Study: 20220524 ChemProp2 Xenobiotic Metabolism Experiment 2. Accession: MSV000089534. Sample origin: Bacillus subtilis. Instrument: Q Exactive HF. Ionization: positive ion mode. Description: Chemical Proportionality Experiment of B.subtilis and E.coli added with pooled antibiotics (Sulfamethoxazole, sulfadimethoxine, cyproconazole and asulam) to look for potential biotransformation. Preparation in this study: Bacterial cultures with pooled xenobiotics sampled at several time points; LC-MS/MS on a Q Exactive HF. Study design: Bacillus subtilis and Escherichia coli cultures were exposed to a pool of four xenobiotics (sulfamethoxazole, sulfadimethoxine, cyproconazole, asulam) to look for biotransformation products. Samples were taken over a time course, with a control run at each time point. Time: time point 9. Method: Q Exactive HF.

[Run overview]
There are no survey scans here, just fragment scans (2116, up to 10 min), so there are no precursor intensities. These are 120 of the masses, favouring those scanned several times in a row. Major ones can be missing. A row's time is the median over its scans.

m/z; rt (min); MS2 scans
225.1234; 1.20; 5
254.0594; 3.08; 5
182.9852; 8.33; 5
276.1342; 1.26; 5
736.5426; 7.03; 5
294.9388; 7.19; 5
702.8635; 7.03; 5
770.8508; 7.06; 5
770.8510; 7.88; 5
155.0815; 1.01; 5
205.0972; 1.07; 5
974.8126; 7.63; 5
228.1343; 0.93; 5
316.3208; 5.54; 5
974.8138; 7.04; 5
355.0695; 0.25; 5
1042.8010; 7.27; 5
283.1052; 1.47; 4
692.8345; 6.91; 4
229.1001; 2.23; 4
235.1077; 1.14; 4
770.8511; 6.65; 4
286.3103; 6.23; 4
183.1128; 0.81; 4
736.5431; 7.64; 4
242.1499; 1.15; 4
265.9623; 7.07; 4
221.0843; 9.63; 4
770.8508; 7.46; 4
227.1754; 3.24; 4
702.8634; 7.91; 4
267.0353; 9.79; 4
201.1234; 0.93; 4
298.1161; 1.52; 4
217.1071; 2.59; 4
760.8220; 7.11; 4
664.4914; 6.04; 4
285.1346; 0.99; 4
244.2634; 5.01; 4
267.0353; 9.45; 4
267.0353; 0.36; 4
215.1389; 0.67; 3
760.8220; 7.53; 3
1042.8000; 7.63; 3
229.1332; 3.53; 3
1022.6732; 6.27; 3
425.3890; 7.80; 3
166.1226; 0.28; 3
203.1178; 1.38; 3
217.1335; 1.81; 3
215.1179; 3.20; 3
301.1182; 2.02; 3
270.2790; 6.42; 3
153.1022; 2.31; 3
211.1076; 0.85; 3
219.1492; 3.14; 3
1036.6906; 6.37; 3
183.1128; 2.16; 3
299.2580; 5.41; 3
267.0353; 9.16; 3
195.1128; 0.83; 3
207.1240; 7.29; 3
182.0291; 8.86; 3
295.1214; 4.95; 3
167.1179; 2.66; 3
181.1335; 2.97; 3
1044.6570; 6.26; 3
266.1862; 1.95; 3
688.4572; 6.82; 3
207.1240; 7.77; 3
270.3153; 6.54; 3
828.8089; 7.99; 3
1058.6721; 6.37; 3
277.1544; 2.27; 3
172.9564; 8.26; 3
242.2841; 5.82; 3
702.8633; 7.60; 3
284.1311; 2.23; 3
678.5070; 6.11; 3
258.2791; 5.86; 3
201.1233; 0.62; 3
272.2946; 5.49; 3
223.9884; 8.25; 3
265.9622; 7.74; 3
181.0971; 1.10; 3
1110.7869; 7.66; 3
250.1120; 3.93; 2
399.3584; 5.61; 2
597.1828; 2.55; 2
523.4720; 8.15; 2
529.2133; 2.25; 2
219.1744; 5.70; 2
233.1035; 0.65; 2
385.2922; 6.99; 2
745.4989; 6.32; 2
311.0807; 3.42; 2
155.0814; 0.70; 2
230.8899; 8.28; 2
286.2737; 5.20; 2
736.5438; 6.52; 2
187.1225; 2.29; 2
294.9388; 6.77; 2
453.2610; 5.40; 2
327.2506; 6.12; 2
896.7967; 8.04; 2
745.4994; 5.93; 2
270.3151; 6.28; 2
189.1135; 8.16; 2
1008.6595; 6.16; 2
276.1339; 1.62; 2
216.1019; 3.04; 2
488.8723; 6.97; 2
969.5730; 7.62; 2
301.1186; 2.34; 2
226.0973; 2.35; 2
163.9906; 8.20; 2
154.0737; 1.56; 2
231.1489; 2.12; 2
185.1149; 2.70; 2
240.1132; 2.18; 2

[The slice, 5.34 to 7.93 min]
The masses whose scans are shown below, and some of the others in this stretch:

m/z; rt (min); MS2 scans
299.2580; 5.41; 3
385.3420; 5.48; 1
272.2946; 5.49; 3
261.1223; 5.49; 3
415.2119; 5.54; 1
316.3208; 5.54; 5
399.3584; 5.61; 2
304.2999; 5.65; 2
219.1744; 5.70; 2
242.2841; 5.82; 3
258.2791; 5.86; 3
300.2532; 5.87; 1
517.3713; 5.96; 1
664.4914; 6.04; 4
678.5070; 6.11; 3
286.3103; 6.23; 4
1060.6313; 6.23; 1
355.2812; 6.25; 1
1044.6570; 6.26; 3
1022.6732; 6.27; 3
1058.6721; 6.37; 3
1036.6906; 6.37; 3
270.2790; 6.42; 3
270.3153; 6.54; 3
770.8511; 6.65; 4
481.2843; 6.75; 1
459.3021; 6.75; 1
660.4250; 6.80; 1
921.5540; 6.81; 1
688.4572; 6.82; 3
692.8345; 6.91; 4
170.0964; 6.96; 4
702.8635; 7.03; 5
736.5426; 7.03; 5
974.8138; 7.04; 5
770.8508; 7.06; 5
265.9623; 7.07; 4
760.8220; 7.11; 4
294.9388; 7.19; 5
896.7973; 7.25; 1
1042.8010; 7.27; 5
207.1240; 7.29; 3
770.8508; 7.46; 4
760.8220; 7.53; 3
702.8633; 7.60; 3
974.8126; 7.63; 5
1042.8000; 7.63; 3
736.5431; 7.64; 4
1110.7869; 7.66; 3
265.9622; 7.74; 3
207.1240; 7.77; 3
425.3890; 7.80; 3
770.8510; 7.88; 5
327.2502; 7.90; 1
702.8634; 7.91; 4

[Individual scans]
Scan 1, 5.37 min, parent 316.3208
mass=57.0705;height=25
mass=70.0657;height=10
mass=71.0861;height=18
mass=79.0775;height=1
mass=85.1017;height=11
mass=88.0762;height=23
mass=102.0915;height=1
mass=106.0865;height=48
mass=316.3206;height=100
Composition C19H42NO2+; not identified further. Estimated probability 1.00.
Peaks: 57.0705 C4H9+ | 71.0861 C5H11+ | 85.1017 C6H13+ | 316.3206 C19H42NO2+ (precursor)

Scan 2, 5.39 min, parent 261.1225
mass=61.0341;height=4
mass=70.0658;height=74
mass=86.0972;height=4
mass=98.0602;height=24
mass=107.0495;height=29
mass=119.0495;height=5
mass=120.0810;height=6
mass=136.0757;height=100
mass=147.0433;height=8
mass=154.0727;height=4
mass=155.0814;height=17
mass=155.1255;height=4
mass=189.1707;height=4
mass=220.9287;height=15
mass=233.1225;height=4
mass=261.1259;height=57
Putatively cyclo(tyrosyl-prolyl) (C14H16N2O3, [M+H]+): O=C1C(Cc2ccc(O)cc2)N=C(O)C2CCCN12.
Peaks: 70.0658 C4H8N+ pyrrolinium (proline/pyrrolidine immonium) | 98.0602 C5H8NO+ loss of C9H9NO2 | 107.0495 C7H7O+ hydroxybenzyl | 119.0495 C8H7O+ loss of C6H10N2O2 | 136.0757 C8H10NO+ tyrosine immonium | 147.0433 C9H7O2+ loss of C5H10N2O | 155.0814 C7H11N2O2+ (piece *C1N=C(O)C2CCCN2C1=O) | 261.1259 C14H17N2O3+ (precursor)

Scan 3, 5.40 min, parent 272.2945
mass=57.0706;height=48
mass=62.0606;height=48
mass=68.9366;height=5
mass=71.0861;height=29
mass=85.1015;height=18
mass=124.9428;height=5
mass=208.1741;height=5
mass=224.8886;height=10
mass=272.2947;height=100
Likely formula C17H37NO ([M+H]+, ion C17H38NO+). Estimated probability 0.98.
Peaks: 57.0706 C4H9+ | 62.0606 C2H8NO+ | 71.0861 C5H11+ | 85.1015 C6H13+ loss of C11H25NO | 272.2947 C17H38NO+ (precursor)
Structure candidates for C17H37NO [M+H]+, most likely first: CCCCCCCCCCCCCC(C)NCCO (in silico), p=12% | 2-pentadecoxyethanamine, CCCCCCCCCCCCCCCOCCN, p=10% | not listed, p=78%

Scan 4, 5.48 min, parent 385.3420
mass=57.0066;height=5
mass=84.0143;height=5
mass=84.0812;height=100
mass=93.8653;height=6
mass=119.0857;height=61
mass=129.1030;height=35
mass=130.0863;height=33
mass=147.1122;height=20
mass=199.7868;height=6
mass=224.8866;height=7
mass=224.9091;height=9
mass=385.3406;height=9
[M+H]+ of C22H44N2O3; probably Lys-C16:0, CCCCCCCCCCCCCCCC(=O)NC(CCCCN)C(=O)O or a near isomer. Estimated probability 0.73.
Peaks: 84.0812 C5H10N+ | 119.0857 C9H11+ | 129.1030 C6H13N2O+ | 130.0863 C6H12NO2+ | 147.1122 C6H15N2O2+ | 385.3406 C22H45N2O3+ (precursor)

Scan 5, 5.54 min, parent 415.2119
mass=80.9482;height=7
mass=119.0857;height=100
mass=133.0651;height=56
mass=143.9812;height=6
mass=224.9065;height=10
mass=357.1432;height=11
Likely formula C24H30O6 ([M+H]+, ion C24H31O6+). Estimated probability 0.88.
Peaks: 119.0857 C9H11+ | 133.0651 C9H9O+
Structure candidates for C24H30O6 [M+H]+, most likely first: Dimethyldibenzylidene sorbitol, Cc1ccc(C2OC3COC(c4ccc(C)c(C)c4)OC3C(C(O)CO)O2)cc1C, p=17% | Cc1ccc(C2OCC(C3OC(c4ccc(C)c(C)c4)OC3C(O)CO)O2)cc1C, p=5% | CCc1ccc(C2OC3COC(c4ccc(CC)cc4)OC3C(C(O)CO)O2)cc1, p=4% | Cc1cc(C)cc(C2OC3COC(c4cc(C)cc(C)c4)OC3C(C(O)CO)O2)c1, p=4% | Cc1ccc(C2OC3COC(c4ccc(C)cc4C)OC3C(C(O)CO)O2)c(C)c1, p=3% | not listed, p=67%

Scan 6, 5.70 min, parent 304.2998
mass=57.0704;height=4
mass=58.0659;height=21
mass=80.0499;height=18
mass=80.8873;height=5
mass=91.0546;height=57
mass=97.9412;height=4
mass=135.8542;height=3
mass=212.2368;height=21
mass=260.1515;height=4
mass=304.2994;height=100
[M]+ of C21H38N; a weak lead is Benzododecinium, CCCCCCCCCCCC[N+](C)(C)Cc1ccccc1 or something close to it. Estimated probability 0.68.
Peaks: 57.0704 C4H9+ | 58.0659 C3H8N+ | 80.0499 C5H6N+ | 91.0546 C7H7+ | 212.2368 C14H30N+ loss of C7H8 | 304.2994 C21H38N+ (precursor)

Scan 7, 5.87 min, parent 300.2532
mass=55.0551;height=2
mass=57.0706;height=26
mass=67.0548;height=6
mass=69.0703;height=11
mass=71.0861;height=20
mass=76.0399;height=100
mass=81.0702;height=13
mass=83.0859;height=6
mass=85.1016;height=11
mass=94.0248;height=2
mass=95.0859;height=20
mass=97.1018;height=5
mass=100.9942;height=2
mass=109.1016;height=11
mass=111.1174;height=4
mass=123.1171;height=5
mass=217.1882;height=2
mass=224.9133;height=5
Likely formula C17H33NO3 ([M+H]+, ion C17H34NO3+). Estimated probability 0.99.
Peaks: 57.0706 C4H9+ | 67.0548 C5H7+ | 69.0703 C5H9+ | 71.0861 C5H11+ | 76.0399 C2H6NO2+ | 81.0702 C6H9+ | 83.0859 C6H11+ | 85.1016 C6H13+ | 95.0859 C7H11+ | 97.1018 C7H13+ | 109.1016 C8H13+ loss of C9H21NO3 | 111.1174 C8H15+ loss of C9H19NO3 | 123.1171 C9H15+ loss of C8H19NO3

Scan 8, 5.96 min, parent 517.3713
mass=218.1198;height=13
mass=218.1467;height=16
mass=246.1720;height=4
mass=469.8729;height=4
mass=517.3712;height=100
Composition C26H54NaO8+; not identified further. Another ion of the same compound would help confirm this.

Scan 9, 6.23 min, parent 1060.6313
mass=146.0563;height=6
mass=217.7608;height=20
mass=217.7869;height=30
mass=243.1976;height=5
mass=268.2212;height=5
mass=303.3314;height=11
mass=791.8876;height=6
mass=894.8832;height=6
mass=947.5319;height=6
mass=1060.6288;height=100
Composition C52H91KN7O13+; not identified further. Another ion of the same compound would help confirm this.

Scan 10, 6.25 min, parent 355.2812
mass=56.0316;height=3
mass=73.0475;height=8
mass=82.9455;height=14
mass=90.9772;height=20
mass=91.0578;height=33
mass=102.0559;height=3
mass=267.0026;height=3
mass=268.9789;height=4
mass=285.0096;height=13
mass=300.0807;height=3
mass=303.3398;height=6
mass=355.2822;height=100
Best ion formula, uncertain: C19H40NaO4+. Another ion of the same compound would help confirm this.

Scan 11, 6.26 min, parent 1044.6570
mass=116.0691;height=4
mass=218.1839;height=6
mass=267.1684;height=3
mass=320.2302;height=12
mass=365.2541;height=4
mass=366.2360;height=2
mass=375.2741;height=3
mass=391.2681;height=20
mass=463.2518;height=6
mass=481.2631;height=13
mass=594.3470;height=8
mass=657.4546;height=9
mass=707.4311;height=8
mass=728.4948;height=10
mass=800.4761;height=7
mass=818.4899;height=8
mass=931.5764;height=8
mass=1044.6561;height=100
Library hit: Surfactin B; C52H91N7O13; [M+Na]+; CC(C)CCCCCCCCC1CC(=O)NC(CCC(=O)O)C(=O)NC(CC(C)C)C(=O)NC(CC(C)C)C(=O)NC(C(C)C)C(=O)NC(CC(=O)O)C(=O)NC(CC(C)C)C(=O)NC(CC(C)C)C(=O)O1. Chain, branch and double-bond positions are not determined.
Peaks: 267.1684 C12H24N2NaO3+ | 391.2681 C19H36N4NaO3+ | 1044.6561 C52H91N7NaO13+ (precursor)

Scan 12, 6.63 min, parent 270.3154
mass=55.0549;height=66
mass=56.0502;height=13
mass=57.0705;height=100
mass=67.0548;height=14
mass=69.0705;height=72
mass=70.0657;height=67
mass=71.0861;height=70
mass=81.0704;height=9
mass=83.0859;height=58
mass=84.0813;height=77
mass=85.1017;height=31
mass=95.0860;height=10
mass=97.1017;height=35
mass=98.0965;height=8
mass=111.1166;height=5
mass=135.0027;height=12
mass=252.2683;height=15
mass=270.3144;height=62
Likely formula C18H36 ([M+NH4]+, ion C18H40N+). Estimated probability 0.71.
Peaks: 55.0549 C4H7+ | 57.0705 C4H9+ | 69.0705 C5H9+ | 71.0861 C5H11+ loss of C13H29N | 83.0859 C6H11+ | 85.1017 C6H13+ loss of C12H27N | 97.1017 C7H13+ | 111.1166 C8H15+ | 270.3144 C18H40N+ (precursor)

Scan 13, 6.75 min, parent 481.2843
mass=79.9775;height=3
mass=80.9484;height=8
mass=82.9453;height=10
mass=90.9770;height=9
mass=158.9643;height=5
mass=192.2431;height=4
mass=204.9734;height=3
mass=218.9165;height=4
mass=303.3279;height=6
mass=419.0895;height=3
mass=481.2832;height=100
Composition C28H43NaO3P+; not identified further. Another ion of the same compound would help confirm this.

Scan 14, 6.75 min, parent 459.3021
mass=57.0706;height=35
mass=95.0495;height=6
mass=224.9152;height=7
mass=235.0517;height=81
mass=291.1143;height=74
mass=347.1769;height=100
Likely formula C28H43O3P ([M+H]+, ion C28H44O3P+). Estimated probability 0.88.
Peaks: 57.0706 C4H9+ | 235.0517 C12H12O3P+ | 291.1143 C16H20O3P+ loss of C12H24 | 347.1769 C20H28O3P+ loss of C8H16
Structure candidates for C28H43O3P [M+H]+, most likely first: bis(2,4-ditert-butylphenyl) hydrogen phosphite, CC(C)(C)c1ccc(OP(O)Oc2ccc(C(C)(C)C)cc2C(C)(C)C)c(C(C)(C)C)c1, p=49% | bis(3,5-ditert-butylphenyl) hydrogen phosphite, CC(C)(C)c1cc(OP(O)Oc2cc(C(C)(C)C)cc(C(C)(C)C)c2)cc(C(C)(C)C)c1, p=3% | bis(3,4-ditert-butylphenyl) hydrogen phosphite, CC(C)(C)c1ccc(OP(O)Oc2ccc(C(C)(C)C)c(C(C)(C)C)c2)cc1C(C)(C)C, p=3% | not listed, p=45%

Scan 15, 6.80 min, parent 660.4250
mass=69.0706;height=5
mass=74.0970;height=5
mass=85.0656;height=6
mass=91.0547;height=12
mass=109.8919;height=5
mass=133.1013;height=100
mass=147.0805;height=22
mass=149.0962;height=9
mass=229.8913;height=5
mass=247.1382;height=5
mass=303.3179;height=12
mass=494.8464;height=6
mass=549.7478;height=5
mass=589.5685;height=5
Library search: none. Tentative formulas, best first: C41H58NO6+, score 0.30. By mass alone: 149.0962 C10H13O+, 133.1013 C10H13+, 91.0547 C7H7+, 74.0970 C4H12N+.

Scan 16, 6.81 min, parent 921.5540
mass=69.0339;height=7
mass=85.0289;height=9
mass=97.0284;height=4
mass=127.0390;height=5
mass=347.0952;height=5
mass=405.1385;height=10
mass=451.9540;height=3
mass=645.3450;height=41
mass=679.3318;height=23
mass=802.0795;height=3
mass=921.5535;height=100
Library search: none. No confident formula. By mass alone: 127.0390 C6H7O3+, 97.0284 C5H5O2+, 85.0289 C4H5O2+, 69.0339 C4H5O+.

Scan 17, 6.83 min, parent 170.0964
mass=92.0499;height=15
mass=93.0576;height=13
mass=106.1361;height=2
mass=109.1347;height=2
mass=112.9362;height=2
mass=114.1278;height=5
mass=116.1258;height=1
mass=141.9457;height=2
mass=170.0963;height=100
Best ion formula, uncertain: C12H12N+. This spectrum alone may not be enough to confirm it. Estimated probability 0.77.
Peaks: 92.0499 C6H6N+ loss of C6H6 | 93.0576 C6H7N+• | 170.0963 C12H12N+ (precursor)

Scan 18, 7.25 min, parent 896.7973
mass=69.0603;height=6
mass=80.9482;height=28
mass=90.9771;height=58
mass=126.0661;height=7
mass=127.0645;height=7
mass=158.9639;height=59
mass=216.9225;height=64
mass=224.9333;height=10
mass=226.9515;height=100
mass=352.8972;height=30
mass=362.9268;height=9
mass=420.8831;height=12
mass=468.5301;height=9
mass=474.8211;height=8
Probably not a sample metabolite as such: salt cluster ion, C12H12O24ClNa14+. Estimated probability 0.86.

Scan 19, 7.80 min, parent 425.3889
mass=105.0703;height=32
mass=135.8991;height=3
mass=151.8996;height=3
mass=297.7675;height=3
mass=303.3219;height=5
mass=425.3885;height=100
Likely formula C29H48N2 ([M+H]+, ion C29H49N2+). Estimated probability 0.70.
Peaks: 105.0703 C8H9+ | 425.3885 C29H49N2+ (precursor)
Structure candidates for C29H48N2 [M+H]+, most likely first: 1-(3-benzylnonadecan-4-yl)imidazole, CCCCCCCCCCCCCCCC(C(CC)Cc1ccccc1)n1ccnc1, p=24% | 1-(3-benzyl-2-methyloctadecan-4-yl)imidazole, CCCCCCCCCCCCCCC(C(Cc1ccccc1)C(C)C)n1ccnc1, p=4% | 1-(4-benzylnonadecan-5-yl)imidazole, CCCCCCCCCCCCCCC(C(CCC)Cc1ccccc1)n1ccnc1, p=4% | not listed, p=68%

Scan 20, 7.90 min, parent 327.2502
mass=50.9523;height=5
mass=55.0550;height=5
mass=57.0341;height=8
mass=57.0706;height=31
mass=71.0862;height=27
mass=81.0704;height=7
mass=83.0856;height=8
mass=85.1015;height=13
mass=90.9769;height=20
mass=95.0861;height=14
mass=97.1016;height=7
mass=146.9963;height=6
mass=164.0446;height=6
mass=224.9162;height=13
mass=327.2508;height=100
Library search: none. No confident formula. By mass alone: 97.1016 C7H13+, 95.0861 C7H11+, 85.1015 C6H13+, 83.0856 C6H11+, 81.0704 C6H9+, 57.0341 C3H5O+.

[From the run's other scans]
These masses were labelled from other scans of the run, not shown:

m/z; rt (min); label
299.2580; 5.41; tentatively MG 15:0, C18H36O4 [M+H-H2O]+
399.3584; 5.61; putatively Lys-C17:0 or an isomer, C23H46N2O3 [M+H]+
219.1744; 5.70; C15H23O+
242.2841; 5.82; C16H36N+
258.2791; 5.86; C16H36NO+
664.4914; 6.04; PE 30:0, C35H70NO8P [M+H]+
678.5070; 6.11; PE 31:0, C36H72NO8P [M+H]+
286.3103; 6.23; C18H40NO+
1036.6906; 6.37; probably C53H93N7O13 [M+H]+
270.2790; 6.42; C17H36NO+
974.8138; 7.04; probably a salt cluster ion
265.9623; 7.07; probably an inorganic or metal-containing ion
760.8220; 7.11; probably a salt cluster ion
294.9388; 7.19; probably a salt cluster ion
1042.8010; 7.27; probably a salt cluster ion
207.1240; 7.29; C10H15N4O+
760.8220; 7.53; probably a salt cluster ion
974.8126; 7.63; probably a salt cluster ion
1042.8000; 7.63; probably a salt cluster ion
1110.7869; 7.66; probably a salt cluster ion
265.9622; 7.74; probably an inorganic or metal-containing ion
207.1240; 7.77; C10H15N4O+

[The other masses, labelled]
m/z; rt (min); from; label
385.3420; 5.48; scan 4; likely Lys-C16:0 or an isomer, C22H44N2O3 [M+H]+
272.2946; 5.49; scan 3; probably C17H37NO [M+H]+
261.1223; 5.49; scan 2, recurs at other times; putatively cyclo(tyrosyl-prolyl), C14H16N2O3 [M+H]+ (perhaps background, or a peak's tail)
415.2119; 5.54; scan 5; probably C24H30O6 [M+H]+
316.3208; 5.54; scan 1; C19H42NO2+
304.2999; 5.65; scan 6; tentatively Benzododecinium or an isomer, C21H38N [M]+, usually a lab contaminant
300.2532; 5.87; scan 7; probably C17H33NO3 [M+H]+
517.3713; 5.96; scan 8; probably C26H54NaO8+
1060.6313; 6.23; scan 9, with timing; probably [M+K]+ of the molecule that gives 1044.6570 (putatively Surfactin B or an isomer)
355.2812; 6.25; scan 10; tentatively C19H40NaO4+
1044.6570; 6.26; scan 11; putatively Surfactin B or an isomer, C52H91N7O13 [M+Na]+
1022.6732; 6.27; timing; probably [M+H]+ of the molecule that gives 1044.6570 (putatively Surfactin B or an isomer)
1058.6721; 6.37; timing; probably [M+Na]+ of the molecule that gives 1036.6906 (C53H93N7O13)
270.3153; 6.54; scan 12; probably C18H36 [M+NH4]+
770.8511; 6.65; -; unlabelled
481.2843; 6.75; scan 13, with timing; probably [M+Na]+ of the molecule that gives 459.3021 (C28H43O3P)
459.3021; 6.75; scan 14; probably C28H43O3P [M+H]+
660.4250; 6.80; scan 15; unlabelled
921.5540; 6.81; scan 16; unlabelled
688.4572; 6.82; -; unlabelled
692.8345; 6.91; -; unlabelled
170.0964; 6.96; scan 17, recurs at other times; tentatively C12H12N+ (perhaps background, or a peak's tail)
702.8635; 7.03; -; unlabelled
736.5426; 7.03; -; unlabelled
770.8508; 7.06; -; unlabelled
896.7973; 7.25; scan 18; probably a salt cluster ion
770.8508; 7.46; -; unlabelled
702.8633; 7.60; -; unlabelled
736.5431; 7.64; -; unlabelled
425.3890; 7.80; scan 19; probably C29H48N2 [M+H]+
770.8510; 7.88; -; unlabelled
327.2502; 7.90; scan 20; unlabelled
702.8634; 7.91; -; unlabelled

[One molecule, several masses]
- At 6.26 min, 3 masses probably come from one molecule, putatively Surfactin B or an isomer (C52H91N7O13): 1044.6570 [M+Na]+, 1022.6732 [M+H]+ and 1060.6313 [M+K]+.
- At 6.37 min, 2 masses probably come from one molecule, C53H93N7O13: 1036.6906 [M+H]+ and 1058.6721 [M+Na]+.
- At 6.75 min, 2 masses probably come from one molecule, C28H43O3P: 459.3021 [M+H]+ and 481.2843 [M+Na]+.